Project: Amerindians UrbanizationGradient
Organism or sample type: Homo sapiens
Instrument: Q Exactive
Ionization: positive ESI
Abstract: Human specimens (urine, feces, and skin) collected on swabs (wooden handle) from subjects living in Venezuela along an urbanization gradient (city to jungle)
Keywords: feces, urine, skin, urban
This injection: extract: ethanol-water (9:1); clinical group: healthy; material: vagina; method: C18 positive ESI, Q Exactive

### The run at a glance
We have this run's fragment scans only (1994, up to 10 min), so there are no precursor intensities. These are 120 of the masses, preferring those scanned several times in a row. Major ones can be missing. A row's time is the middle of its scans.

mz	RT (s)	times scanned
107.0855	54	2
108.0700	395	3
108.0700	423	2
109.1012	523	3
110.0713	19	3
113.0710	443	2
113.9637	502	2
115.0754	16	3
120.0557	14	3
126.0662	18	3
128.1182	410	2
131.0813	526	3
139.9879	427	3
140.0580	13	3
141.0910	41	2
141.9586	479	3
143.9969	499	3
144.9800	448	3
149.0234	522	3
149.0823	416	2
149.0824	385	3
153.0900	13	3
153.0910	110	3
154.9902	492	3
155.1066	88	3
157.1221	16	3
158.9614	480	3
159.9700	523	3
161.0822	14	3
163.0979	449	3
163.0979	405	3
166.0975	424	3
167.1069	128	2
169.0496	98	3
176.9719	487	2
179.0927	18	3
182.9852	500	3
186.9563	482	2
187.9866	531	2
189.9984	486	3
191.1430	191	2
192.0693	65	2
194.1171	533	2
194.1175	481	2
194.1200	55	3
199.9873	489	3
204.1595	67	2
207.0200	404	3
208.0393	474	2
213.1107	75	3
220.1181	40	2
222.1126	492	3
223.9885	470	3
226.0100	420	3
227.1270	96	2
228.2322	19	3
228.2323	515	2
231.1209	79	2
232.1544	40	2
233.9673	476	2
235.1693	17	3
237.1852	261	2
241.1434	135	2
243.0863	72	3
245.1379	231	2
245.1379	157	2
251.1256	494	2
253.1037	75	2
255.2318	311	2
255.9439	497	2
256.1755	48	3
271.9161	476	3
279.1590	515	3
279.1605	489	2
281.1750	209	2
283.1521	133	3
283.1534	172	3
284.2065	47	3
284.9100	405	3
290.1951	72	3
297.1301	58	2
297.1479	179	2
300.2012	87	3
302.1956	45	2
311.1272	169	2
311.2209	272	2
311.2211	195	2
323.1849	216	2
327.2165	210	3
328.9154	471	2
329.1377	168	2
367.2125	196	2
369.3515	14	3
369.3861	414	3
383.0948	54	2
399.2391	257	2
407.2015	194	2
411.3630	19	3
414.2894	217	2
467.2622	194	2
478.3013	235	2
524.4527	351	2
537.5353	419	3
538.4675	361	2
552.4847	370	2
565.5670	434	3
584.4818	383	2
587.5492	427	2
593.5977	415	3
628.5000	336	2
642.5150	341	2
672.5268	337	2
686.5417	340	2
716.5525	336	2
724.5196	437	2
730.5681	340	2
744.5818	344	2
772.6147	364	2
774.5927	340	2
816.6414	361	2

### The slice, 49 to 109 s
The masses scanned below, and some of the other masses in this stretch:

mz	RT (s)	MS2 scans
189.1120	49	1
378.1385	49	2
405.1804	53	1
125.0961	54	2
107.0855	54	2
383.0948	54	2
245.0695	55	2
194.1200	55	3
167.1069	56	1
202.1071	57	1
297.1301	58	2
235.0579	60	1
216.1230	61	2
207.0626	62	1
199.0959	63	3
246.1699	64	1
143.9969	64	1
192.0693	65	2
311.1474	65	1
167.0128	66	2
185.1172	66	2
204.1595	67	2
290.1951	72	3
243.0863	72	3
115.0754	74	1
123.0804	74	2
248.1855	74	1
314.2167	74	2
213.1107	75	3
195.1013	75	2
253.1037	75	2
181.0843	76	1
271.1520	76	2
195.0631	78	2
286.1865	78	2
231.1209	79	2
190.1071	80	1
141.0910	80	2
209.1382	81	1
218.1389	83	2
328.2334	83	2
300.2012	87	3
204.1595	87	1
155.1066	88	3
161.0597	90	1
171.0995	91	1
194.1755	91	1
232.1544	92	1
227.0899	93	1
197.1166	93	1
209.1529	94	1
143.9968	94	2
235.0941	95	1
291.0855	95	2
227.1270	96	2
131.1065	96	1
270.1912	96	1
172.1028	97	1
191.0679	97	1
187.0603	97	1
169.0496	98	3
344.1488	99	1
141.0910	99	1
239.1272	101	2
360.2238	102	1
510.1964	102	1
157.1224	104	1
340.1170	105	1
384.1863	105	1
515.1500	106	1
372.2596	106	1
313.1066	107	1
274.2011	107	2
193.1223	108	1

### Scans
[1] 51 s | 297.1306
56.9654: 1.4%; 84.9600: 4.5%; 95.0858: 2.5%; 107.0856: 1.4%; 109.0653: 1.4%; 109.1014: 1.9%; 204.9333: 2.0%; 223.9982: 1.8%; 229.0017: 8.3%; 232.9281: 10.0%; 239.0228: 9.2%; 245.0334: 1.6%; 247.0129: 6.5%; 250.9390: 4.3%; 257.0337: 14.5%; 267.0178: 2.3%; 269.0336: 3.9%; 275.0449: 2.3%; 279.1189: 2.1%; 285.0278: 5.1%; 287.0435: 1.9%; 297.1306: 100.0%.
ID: Ion formula probably C13H22NaO6+. The call may need more than this one scan.

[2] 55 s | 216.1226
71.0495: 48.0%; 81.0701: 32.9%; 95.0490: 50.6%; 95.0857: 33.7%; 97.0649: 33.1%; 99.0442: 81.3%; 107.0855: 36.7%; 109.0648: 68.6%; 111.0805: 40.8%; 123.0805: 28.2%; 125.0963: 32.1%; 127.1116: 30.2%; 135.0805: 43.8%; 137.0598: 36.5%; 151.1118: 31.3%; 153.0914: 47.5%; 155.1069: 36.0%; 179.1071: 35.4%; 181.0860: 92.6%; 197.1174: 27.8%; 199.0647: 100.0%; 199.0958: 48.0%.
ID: Likely formula C10H14O4 ([M+NH4]+, ion C10H18NO4+). Estimated probability 0.95.
Fragment ions:
m/z 71.0495 C4H7O+
m/z 81.0701 C6H9+
m/z 95.0490 C6H7O+
m/z 95.0857 C7H11+
m/z 97.0649 C6H9O+
m/z 99.0442 C5H7O2+
m/z 107.0855 C8H11+
m/z 109.0648 C7H9O+
m/z 111.0805 C7H11O+
m/z 125.0963 C8H13O+
m/z 127.1116 C8H15O+
m/z 135.0805 C9H11O+
m/z 137.0598 C8H9O2+
m/z 153.0914 C9H13O2+
m/z 155.1069 C9H15O2+
m/z 181.0860 C10H13O3+
m/z 199.0958 C10H15O4+

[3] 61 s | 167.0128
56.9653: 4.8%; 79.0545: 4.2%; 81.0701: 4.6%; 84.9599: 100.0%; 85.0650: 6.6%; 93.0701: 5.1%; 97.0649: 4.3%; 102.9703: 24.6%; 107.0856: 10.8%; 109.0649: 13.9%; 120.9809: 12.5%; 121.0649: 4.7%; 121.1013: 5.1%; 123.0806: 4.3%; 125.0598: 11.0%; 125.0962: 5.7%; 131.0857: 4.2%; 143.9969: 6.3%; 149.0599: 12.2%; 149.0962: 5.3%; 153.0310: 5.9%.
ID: Likely calcium adduct ion: CaC5H7N2O2+. A better scan would help confirm this. Estimated probability 0.87.

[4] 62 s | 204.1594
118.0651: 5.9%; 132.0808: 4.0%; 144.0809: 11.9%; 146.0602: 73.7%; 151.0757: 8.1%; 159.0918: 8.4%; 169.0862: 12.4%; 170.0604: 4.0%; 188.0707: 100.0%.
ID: Ion formula probably C10H22NO3+. A better scan would help confirm this. Much of the strong signal is not assigned to this ion.

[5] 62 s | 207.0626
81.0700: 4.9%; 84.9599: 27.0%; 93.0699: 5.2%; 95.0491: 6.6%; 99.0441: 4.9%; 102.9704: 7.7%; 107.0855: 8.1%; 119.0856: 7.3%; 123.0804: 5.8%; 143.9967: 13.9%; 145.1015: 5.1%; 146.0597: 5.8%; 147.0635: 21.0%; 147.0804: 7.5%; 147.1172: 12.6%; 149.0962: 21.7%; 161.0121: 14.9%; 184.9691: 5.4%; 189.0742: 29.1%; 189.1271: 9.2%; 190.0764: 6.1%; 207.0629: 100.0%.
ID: Composition C9H12NaO4+; not identified further. Another ion of the same compound would help confirm this.

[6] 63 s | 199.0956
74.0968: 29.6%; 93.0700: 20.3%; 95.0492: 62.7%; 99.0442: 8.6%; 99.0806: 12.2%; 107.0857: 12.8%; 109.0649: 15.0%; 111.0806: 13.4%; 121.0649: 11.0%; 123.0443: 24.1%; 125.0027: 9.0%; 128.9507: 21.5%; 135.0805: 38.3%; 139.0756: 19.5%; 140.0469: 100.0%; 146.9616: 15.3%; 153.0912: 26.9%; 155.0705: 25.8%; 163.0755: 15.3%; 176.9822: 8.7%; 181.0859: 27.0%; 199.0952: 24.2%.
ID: Likely formula C10H14O4 ([M+H]+, ion C10H15O4+). A better scan would help confirm this. Estimated probability 0.71.
Fragment ions:
m/z 93.0700 C7H9+
m/z 95.0492 C6H7O+
m/z 99.0442 C5H7O2+
m/z 99.0806 C6H11O+
m/z 107.0857 C8H11+
m/z 109.0649 C7H9O+
m/z 111.0806 C7H11O+
m/z 121.0649 C8H9O+
m/z 123.0443 C7H7O2+
m/z 135.0805 C9H11O+
m/z 139.0756 C8H11O2+
m/z 140.0469 C7H8O3+•
m/z 153.0912 C9H13O2+
m/z 155.0705 C8H11O3+
m/z 163.0755 C10H11O2+
m/z 181.0859 C10H13O3+
m/z 199.0952 C10H15O4+ (precursor)

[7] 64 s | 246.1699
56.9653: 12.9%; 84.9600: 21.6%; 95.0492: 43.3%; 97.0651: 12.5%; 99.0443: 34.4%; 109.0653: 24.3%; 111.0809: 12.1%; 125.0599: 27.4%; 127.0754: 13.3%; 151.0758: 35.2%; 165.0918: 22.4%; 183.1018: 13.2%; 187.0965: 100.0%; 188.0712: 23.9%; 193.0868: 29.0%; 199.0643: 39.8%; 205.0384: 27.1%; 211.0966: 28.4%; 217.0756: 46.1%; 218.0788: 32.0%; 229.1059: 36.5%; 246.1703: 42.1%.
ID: Likely formula C12H24NO4 ([M]+, ion C12H24NO4+). Estimated probability 0.72.
Candidates for C12H24NO4 [M]+, with the chance of each:
2-(6-carboxyhexanoyloxy)ethyl-trimethylazanium, C[N+](C)(C)CCOC(=O)CCCCCC(=O)O (in silico) 0.12
not listed 0.88
Fragment ions:
m/z 95.0492 C6H7O+
m/z 97.0651 C6H9O+
m/z 99.0443 C5H7O2+
m/z 109.0653 C7H9O+
m/z 111.0809 C7H11O+
m/z 125.0599 C7H9O2+
m/z 127.0754 C7H11O2+
m/z 151.0758 C9H11O2+
m/z 165.0918 C10H13O2+
m/z 183.1018 C10H15O3+
m/z 187.0965 C9H15O4+
m/z 246.1703 C12H24NO4+ (precursor)

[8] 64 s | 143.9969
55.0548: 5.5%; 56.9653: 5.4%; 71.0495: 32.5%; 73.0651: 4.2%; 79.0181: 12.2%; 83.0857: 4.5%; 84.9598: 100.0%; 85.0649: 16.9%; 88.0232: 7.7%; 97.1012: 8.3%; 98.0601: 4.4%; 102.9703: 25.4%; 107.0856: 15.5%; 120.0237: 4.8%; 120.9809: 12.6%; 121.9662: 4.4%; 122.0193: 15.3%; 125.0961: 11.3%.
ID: Likely calcium adduct ion: CaC3H6NO3+. Estimated probability 0.54.

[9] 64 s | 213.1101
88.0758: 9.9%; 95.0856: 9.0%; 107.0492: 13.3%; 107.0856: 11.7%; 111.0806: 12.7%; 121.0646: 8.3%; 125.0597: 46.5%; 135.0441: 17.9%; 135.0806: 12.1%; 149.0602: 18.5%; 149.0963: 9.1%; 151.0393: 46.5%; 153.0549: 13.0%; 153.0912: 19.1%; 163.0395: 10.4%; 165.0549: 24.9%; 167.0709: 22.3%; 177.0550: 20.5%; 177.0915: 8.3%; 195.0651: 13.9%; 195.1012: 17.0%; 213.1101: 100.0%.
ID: Ion formula probably C9H18NaO4+. The call may need more than this one scan.

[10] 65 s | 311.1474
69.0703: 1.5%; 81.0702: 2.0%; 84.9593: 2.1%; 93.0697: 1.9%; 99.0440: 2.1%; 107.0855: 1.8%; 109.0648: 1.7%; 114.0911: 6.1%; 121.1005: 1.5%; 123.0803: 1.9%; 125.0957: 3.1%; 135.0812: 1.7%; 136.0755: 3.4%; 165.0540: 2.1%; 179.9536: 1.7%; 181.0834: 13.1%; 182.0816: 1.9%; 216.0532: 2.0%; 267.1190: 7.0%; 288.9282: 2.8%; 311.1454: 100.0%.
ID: Ion formula probably C14H24NaO6+. A better scan would help confirm this. Estimated probability 0.73.
Fragment ions:
m/z 69.0703 C5H9+
m/z 81.0702 C6H9+
m/z 93.0697 C7H9+
m/z 99.0440 C5H7O2+
m/z 107.0855 C8H11+
m/z 109.0648 C7H9O+
m/z 121.1005 C9H13+
m/z 125.0957 C8H13O+
m/z 135.0812 C9H11O+
m/z 165.0540 C9H9O3+
m/z 181.0834 C8H14NaO3+
m/z 311.1454 C14H24NaO6+ (precursor)

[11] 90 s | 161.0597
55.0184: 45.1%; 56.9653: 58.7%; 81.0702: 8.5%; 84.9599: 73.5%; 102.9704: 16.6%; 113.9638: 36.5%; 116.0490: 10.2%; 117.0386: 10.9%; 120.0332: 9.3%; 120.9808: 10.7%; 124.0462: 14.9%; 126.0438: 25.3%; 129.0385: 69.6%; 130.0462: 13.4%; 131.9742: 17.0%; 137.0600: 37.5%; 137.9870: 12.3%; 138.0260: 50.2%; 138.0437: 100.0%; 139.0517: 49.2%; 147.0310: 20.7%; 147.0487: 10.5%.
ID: Small ions: 116.0490 C8H6N+, 81.0702 C6H9+, 55.0184 C3H3O+.

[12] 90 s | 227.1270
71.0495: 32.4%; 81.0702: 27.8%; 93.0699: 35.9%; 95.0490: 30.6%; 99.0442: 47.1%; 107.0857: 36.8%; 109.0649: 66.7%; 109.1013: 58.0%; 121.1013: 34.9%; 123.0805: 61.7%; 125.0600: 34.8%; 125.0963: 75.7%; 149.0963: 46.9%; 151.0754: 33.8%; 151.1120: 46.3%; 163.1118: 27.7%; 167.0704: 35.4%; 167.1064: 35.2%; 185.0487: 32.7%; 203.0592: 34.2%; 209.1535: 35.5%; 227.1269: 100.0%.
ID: Ion formula probably C12H19O4+. A better scan would help confirm this. Estimated probability 0.86.
Candidates for C12H18O4 [M+H]+, with the chance of each:
3,7-Dimethyl-2E,6E-decadien-1,10-dioic acid, CC(=CC(=O)O)CCC=C(C)CCC(=O)O 0.04
[(2E,6E)-8-acetyloxyocta-2,6-dienyl] acetate, CC(=O)OCC=CCCC=CCOC(C)=O 0.04
3, 5, 7-trimethyl-2, 5-octadienedioic-8-methyl ester, COC(=O)C(C)C=C(C)CC(C)=CC(=O)O 0.03
not listed 0.89
Fragment ions:
m/z 71.0495 C4H7O+
m/z 81.0702 C6H9+
m/z 93.0699 C7H9+
m/z 95.0490 C6H7O+
m/z 99.0442 C5H7O2+
m/z 107.0857 C8H11+
m/z 109.0649 C7H9O+
m/z 109.1013 C8H13+
m/z 121.1013 C9H13+
m/z 125.0600 C7H9O2+
m/z 125.0963 C8H13O+
m/z 149.0963 C10H13O+
m/z 151.0754 C9H11O2+
m/z 151.1120 C10H15O+
m/z 163.1118 C11H15O+
m/z 167.0704 C9H11O3+
m/z 167.1064 C10H15O2+
m/z 227.1269 C12H19O4+ (precursor)

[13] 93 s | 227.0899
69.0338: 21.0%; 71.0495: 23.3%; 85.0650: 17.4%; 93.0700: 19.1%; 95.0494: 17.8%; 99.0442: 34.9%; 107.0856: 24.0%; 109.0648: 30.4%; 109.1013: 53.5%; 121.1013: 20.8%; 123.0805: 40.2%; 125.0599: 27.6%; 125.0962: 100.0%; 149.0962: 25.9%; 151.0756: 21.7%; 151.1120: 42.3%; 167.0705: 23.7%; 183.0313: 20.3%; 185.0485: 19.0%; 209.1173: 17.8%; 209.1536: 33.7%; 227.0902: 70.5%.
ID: Likely formula C11H14O5 ([M+H]+, ion C11H15O5+). A better scan would help confirm this. Estimated probability 0.71.
Candidates for C11H14O5 [M+H]+, with the chance of each:
COc1cc(C(=O)CCO)cc(OC)c1O 0.17
3-hydroxy-1-(2-hydroxy-4,5-dimethoxyphenyl)propan-1-one, COc1cc(O)c(C(=O)CCO)cc1OC 0.16
3-hydroxy-1-(2-hydroxy-4,6-dimethoxyphenyl)propan-1-one, COc1cc(O)c(C(=O)CCO)c(OC)c1 0.04
3-hydroxy-1-(3-hydroxy-4,5-dimethoxyphenyl)propan-1-one, COc1cc(C(=O)CCO)cc(O)c1OC 0.03
not listed 0.60
Fragment ions:
m/z 69.0338 C4H5O+
m/z 71.0495 C4H7O+
m/z 85.0650 C5H9O+
m/z 93.0700 C7H9+
m/z 95.0494 C6H7O+
m/z 99.0442 C5H7O2+
m/z 107.0856 C8H11+
m/z 109.0648 C7H9O+
m/z 109.1013 C8H13+
m/z 121.1013 C9H13+
m/z 125.0599 C7H9O2+
m/z 125.0962 C8H13O+
m/z 149.0962 C10H13O+
m/z 151.0756 C9H11O2+
m/z 167.0705 C9H11O3+
m/z 227.0902 C11H15O5+ (precursor)

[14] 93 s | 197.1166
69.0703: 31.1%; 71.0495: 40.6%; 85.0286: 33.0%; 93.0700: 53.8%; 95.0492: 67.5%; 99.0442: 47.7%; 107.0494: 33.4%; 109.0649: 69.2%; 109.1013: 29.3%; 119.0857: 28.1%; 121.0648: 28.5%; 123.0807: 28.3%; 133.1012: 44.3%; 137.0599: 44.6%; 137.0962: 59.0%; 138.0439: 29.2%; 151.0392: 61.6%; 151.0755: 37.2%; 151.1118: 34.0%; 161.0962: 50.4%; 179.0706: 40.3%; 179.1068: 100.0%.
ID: Mass differences fit H2O to 179.1068, 2 H2O to 161.0962, C2H4O2 to 137.0962, CH2O2 + H2O to 133.1012. Small ions: 133.1012 C10H13+, 119.0857 C9H11+, 109.1013 C8H13+, 107.0494 C7H7O+, 93.0700 C7H9+, 85.0286 C4H5O2+, 71.0495 C4H7O+, 69.0703 C5H9+.

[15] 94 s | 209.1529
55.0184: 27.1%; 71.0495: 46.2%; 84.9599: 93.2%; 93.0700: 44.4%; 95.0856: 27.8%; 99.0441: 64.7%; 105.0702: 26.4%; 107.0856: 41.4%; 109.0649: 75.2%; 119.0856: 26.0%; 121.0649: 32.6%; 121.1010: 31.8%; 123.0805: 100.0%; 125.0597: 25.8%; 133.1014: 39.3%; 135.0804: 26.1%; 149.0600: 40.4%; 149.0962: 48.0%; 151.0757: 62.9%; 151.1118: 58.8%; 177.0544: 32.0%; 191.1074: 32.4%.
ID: Likely formula C13H20O2 ([M+H]+, ion C13H21O2+). Estimated probability 0.78.
Fragment ions:
m/z 55.0184 C3H3O+
m/z 71.0495 C4H7O+
m/z 93.0700 C7H9+
m/z 95.0856 C7H11+
m/z 99.0441 C5H7O2+
m/z 105.0702 C8H9+
m/z 107.0856 C8H11+
m/z 109.0649 C7H9O+
m/z 119.0856 C9H11+
m/z 121.0649 C8H9O+
m/z 121.1010 C9H13+
m/z 125.0597 C7H9O2+
m/z 133.1014 C10H13+
m/z 135.0804 C9H11O+
m/z 149.0962 C10H13O+
m/z 151.0757 C9H11O2+
m/z 151.1118 C10H15O+

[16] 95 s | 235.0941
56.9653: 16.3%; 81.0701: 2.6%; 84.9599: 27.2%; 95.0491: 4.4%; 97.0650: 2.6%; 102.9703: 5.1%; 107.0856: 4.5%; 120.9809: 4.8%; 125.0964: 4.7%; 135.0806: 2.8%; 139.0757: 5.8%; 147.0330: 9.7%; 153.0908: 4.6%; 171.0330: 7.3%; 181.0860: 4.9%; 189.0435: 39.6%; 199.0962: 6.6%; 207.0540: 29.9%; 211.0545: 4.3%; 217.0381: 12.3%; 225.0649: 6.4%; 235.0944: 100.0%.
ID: Ion formula probably C11H16NaO4+. A better scan would help confirm this. Much of the strong signal is not assigned to this ion.

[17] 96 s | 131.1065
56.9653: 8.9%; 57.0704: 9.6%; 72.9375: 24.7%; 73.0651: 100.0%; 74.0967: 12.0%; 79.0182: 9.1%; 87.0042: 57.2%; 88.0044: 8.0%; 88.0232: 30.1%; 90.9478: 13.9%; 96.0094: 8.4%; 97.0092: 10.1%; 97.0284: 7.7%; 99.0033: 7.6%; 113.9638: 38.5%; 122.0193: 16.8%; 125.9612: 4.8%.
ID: Composition C7H15O2+; not identified further. A better scan would help confirm this. Much of the strong signal is not assigned to this ion.

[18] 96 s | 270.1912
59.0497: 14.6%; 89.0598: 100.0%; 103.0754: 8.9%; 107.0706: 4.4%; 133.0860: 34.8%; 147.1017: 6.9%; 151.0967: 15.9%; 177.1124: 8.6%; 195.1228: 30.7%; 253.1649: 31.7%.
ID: Likely formula C11H24O6 ([M+NH4]+, ion C11H28NO6+). Estimated probability 0.99. Class: Organooxygen compounds.
Candidates for C11H24O6 [M+NH4]+, with the chance of each:
CC(CO)OCCOCCOCCOCCO (in silico) 0.10
CC(O)COCCOCCOCCOCCO 0.10
2,5,8,11,14-Pentaoxahexadecan-16-ol, COCCOCCOCCOCCOCCO 0.07
not listed 0.73
Fragment ions:
m/z 59.0497 C3H7O+
m/z 89.0598 C4H9O2+
m/z 103.0754 C5H11O2+
m/z 107.0706 C4H11O3+
m/z 133.0860 C6H13O3+
m/z 147.1017 C7H15O3+
m/z 151.0967 C6H15O4+
m/z 177.1124 C8H17O4+
m/z 195.1228 C8H19O5+
m/z 253.1649 C11H25O6+

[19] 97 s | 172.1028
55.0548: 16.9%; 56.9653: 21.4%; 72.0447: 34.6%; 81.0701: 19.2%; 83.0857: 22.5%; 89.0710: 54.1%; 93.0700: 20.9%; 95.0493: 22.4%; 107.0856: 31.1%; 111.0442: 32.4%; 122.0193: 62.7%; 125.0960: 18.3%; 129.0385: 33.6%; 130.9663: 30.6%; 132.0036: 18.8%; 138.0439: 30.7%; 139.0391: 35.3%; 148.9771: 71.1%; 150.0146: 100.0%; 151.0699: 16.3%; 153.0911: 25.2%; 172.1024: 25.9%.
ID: Unknown.

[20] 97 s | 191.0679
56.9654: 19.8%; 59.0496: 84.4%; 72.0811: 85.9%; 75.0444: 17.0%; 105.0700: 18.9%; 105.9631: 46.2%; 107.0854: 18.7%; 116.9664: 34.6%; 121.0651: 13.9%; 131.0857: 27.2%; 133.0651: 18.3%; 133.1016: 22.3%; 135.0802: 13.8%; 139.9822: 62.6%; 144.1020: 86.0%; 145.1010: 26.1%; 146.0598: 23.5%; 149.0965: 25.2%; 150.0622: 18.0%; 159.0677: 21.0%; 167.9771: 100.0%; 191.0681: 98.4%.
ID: Ion formula probably C9H12NaO3+. A better scan would help confirm this. Much of the strong signal is not assigned to this ion.

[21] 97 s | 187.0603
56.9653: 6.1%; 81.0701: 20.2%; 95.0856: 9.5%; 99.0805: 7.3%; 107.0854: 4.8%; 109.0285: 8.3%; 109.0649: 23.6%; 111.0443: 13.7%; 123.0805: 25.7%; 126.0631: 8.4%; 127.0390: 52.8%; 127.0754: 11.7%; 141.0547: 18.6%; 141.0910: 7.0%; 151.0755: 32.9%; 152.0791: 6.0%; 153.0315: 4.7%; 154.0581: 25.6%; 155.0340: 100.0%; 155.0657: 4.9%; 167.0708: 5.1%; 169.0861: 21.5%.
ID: Likely formula C8H10O5 ([M+H]+, ion C8H11O5+). Estimated probability 0.80.
Candidates for C8H10O5 [M+H]+, with the chance of each:
methyl 2-(3-methoxy-5-oxo-2H-furan-2-yl)acetate, COC(=O)CC1OC(=O)C=C1OC 0.18
not listed 0.82
Fragment ions:
m/z 81.0701 C6H9+
m/z 99.0805 C6H11O+
m/z 109.0285 C6H5O2+
m/z 109.0649 C7H9O+
m/z 111.0443 C6H7O2+
m/z 127.0390 C6H7O3+
m/z 141.0547 C7H9O3+
m/z 155.0340 C7H7O4+

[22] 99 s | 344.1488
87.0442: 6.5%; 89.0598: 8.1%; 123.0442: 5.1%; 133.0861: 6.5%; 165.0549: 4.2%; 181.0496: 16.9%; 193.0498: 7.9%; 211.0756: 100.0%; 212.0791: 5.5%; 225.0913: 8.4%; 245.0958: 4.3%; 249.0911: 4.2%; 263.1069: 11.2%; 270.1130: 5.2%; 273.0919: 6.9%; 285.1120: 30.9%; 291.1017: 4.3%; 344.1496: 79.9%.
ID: Ion formula probably C19H22NO5+. Estimated probability 0.84.
Fragment ions:
m/z 87.0442 C4H7O2+
m/z 123.0442 C7H7O2+
m/z 165.0549 C9H9O3+
m/z 181.0496 C9H9O4+
m/z 193.0498 C10H9O4+
m/z 211.0756 C14H11O2+
m/z 225.0913 C15H13O2+
m/z 245.0958 C18H13O+
m/z 249.0911 C17H13O2+
m/z 263.1069 C18H15O2+
m/z 270.1130 C16H16NO3+
m/z 273.0919 C19H13O2+
m/z 285.1120 C17H17O4+
m/z 291.1017 C19H15O3+
m/z 344.1496 C19H22NO5+ (precursor)

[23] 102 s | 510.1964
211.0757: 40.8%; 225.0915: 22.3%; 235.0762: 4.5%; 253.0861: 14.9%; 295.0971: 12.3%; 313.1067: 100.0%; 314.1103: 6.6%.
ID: Likely formula C24H28O11 ([M+NH4]+, ion C24H32NO11+). Estimated probability 0.90.
Fragment ions:
m/z 211.0757 C14H11O2+
m/z 225.0915 C15H13O2+
m/z 235.0762 C16H11O2+
m/z 253.0861 C16H13O3+
m/z 313.1067 C18H17O5+

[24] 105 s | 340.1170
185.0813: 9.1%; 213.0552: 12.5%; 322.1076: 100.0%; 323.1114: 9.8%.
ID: Likely formula C19H17NO5 ([M+H]+, ion C19H18NO5+). Estimated probability 0.88.
Fragment ions:
m/z 185.0813 C9H13O4+
m/z 213.0552 C13H9O3+
m/z 322.1076 C19H16NO4+

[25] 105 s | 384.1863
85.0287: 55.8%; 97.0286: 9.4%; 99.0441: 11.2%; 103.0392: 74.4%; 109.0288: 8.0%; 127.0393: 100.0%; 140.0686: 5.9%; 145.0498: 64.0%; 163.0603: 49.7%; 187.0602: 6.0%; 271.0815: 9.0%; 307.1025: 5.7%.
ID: Likely formula C15H26O10 ([M+NH4]+, ion C15H30NO10+). Estimated probability 1.00. Class: Saccharolipids.
Candidates for C15H26O10 [M+NH4]+, with the chance of each:
CC(C)OC1OC(COC(=O)CC(C)(O)CC(=O)O)C(O)C(O)C1O 0.22
CC(C)OC1OC(CO)C(OC(=O)CC(C)(O)CC(=O)O)C(O)C1O 0.13
not listed 0.65
Fragment ions:
m/z 85.0287 C4H5O2+
m/z 97.0286 C5H5O2+
m/z 99.0441 C5H7O2+
m/z 103.0392 C4H7O3+
m/z 109.0288 C6H5O2+
m/z 127.0393 C6H7O3+
m/z 145.0498 C6H9O4+
m/z 163.0603 C6H11O5+
m/z 187.0602 C8H11O5+
m/z 271.0815 C12H15O7+
m/z 307.1025 C12H19O9+

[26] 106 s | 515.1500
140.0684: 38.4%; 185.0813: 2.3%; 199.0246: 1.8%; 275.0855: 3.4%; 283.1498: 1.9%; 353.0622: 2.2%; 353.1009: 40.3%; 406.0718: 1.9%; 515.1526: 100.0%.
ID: Comes out with scan 23, and together they fit one molecule, C24H28O11, as [M+NH4]+ there and [M+Na]+ here. That would make the ion C24H28NaO11+.
Fragment ions:
m/z 185.0813 C9H13O4+
m/z 199.0246 C8H7O6+
m/z 283.1498 C22H19+
m/z 353.0622 C17H14NaO7+
m/z 353.1009 C18H18NaO6+
m/z 515.1526 C24H28NaO11+ (precursor)

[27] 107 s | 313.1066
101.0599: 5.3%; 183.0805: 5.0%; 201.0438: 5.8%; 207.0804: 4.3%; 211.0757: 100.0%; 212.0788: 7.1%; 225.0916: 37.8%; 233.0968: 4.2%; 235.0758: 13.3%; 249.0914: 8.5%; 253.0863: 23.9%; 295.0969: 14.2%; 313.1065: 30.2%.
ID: Likely formula C18H16O5 ([M+H]+, ion C18H17O5+). Estimated probability 0.72.
Fragment ions:
m/z 101.0599 C5H9O2+
m/z 183.0805 C13H11O+
m/z 207.0804 C15H11O+
m/z 211.0757 C14H11O2+
m/z 225.0916 C15H13O2+
m/z 233.0968 C17H13O+
m/z 235.0758 C16H11O2+
m/z 249.0914 C17H13O2+
m/z 253.0863 C16H13O3+
m/z 295.0969 C18H15O4+
m/z 313.1065 C18H17O5+ (precursor)

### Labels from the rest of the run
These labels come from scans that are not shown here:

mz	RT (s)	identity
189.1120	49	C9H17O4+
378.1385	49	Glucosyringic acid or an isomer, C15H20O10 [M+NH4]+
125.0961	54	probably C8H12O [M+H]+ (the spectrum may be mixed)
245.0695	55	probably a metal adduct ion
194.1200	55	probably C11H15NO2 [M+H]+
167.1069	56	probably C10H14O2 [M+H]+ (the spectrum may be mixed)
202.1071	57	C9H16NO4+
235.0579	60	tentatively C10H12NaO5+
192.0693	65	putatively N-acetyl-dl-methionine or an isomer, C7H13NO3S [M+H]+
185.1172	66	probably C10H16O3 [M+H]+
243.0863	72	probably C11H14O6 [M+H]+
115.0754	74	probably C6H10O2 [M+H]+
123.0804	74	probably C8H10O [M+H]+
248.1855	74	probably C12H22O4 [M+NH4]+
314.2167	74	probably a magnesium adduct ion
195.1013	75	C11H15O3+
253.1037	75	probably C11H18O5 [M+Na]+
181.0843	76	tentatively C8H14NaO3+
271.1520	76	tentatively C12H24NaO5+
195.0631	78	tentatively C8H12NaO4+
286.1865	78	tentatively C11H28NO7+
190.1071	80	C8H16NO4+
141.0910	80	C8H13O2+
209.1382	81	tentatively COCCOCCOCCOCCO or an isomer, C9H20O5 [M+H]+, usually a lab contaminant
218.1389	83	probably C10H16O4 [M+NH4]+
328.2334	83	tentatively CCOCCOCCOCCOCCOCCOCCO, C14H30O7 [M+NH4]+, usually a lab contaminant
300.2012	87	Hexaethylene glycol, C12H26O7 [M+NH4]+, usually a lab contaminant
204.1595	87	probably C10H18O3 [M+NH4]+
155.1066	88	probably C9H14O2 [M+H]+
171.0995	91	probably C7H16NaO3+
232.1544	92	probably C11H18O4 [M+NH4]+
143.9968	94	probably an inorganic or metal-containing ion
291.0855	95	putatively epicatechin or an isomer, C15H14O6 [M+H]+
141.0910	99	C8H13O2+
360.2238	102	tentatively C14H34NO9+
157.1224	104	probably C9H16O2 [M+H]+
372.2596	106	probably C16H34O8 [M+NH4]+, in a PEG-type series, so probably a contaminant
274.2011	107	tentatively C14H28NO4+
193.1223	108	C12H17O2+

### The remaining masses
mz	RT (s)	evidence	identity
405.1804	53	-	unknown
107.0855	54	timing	probably [M+H-H2O]+ of the molecule that gives 125.0961 (C8H12O)
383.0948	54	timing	probably [M+Na]+ of the molecule that gives 378.1385 (Glucosyringic acid or an isomer)
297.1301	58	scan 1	tentatively C13H22NaO6+
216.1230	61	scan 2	probably C10H14O4 [M+NH4]+
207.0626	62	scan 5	probably C9H12NaO4+
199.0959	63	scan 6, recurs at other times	probably C10H14O4 [M+H]+ (perhaps background, or a peak's tail)
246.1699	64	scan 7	probably C12H24NO4 [M]+
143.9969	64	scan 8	probably a calcium adduct ion
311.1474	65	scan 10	tentatively C14H24NaO6+
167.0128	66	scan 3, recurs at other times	probably a calcium adduct ion (perhaps background, or a peak's tail)
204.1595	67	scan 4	tentatively C10H22NO3+ (the spectrum may be mixed)
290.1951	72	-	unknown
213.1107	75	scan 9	tentatively C9H18NaO4+
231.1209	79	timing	probably [M+Na]+ of the molecule that gives 209.1382 (tentatively COCCOCCOCCOCCO or an isomer), usually a lab contaminant
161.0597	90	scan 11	unknown
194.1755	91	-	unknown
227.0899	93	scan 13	probably C11H14O5 [M+H]+
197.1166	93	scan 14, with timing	probably [M+H-H2O]+ of the molecule that gives 232.1544 (C11H18O4)
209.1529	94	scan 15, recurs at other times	probably C13H20O2 [M+H]+ (perhaps background, or a peak's tail)
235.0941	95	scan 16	tentatively C11H16NaO4+ (the spectrum may be mixed)
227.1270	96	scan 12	tentatively C12H19O4+
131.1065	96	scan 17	probably C7H15O2+ (the spectrum may be mixed)
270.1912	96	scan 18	probably C11H24O6 [M+NH4]+, in a PEG-type series, so probably a contaminant
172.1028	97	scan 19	unknown
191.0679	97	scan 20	tentatively C9H12NaO3+ (the spectrum may be mixed)
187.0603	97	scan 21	probably C8H10O5 [M+H]+
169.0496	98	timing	probably [M+H-H2O]+ of the molecule that gives 187.0603 (C8H10O5)
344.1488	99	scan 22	tentatively C19H22NO5+
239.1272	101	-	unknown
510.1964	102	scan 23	probably C24H28O11 [M+NH4]+
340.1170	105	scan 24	probably C19H17NO5 [M+H]+
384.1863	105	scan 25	probably C15H26O10 [M+NH4]+
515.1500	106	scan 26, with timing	probably [M+Na]+ of the molecule that gives 510.1964 (C24H28O11)
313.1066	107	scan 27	probably C18H16O5 [M+H]+

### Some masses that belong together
- At 49 s, 2 masses probably come from one molecule, Glucosyringic acid or an isomer (C15H20O10): 378.1385 [M+NH4]+ and 383.0948 [M+Na]+.
- At 54 s, 2 masses probably come from one molecule, C8H12O: 125.0961 [M+H]+ and 107.0855 [M+H-H2O]+.
- At 81 s, 2 masses probably come from one molecule, tentatively COCCOCCOCCOCCO or an isomer (C9H20O5), usually a lab contaminant: 209.1382 [M+H]+ and 231.1209 [M+Na]+.
- At 92 s, 2 masses probably come from one molecule, C11H18O4: 232.1544 [M+NH4]+ and 197.1166 [M+H-H2O]+.
- At 97 s, 2 masses probably come from one molecule, C8H10O5: 187.0603 [M+H]+ and 169.0496 [M+H-H2O]+.
- At 102 s, 2 masses probably come from one molecule, C24H28O11: 510.1964 [M+NH4]+ and 515.1500 [M+Na]+.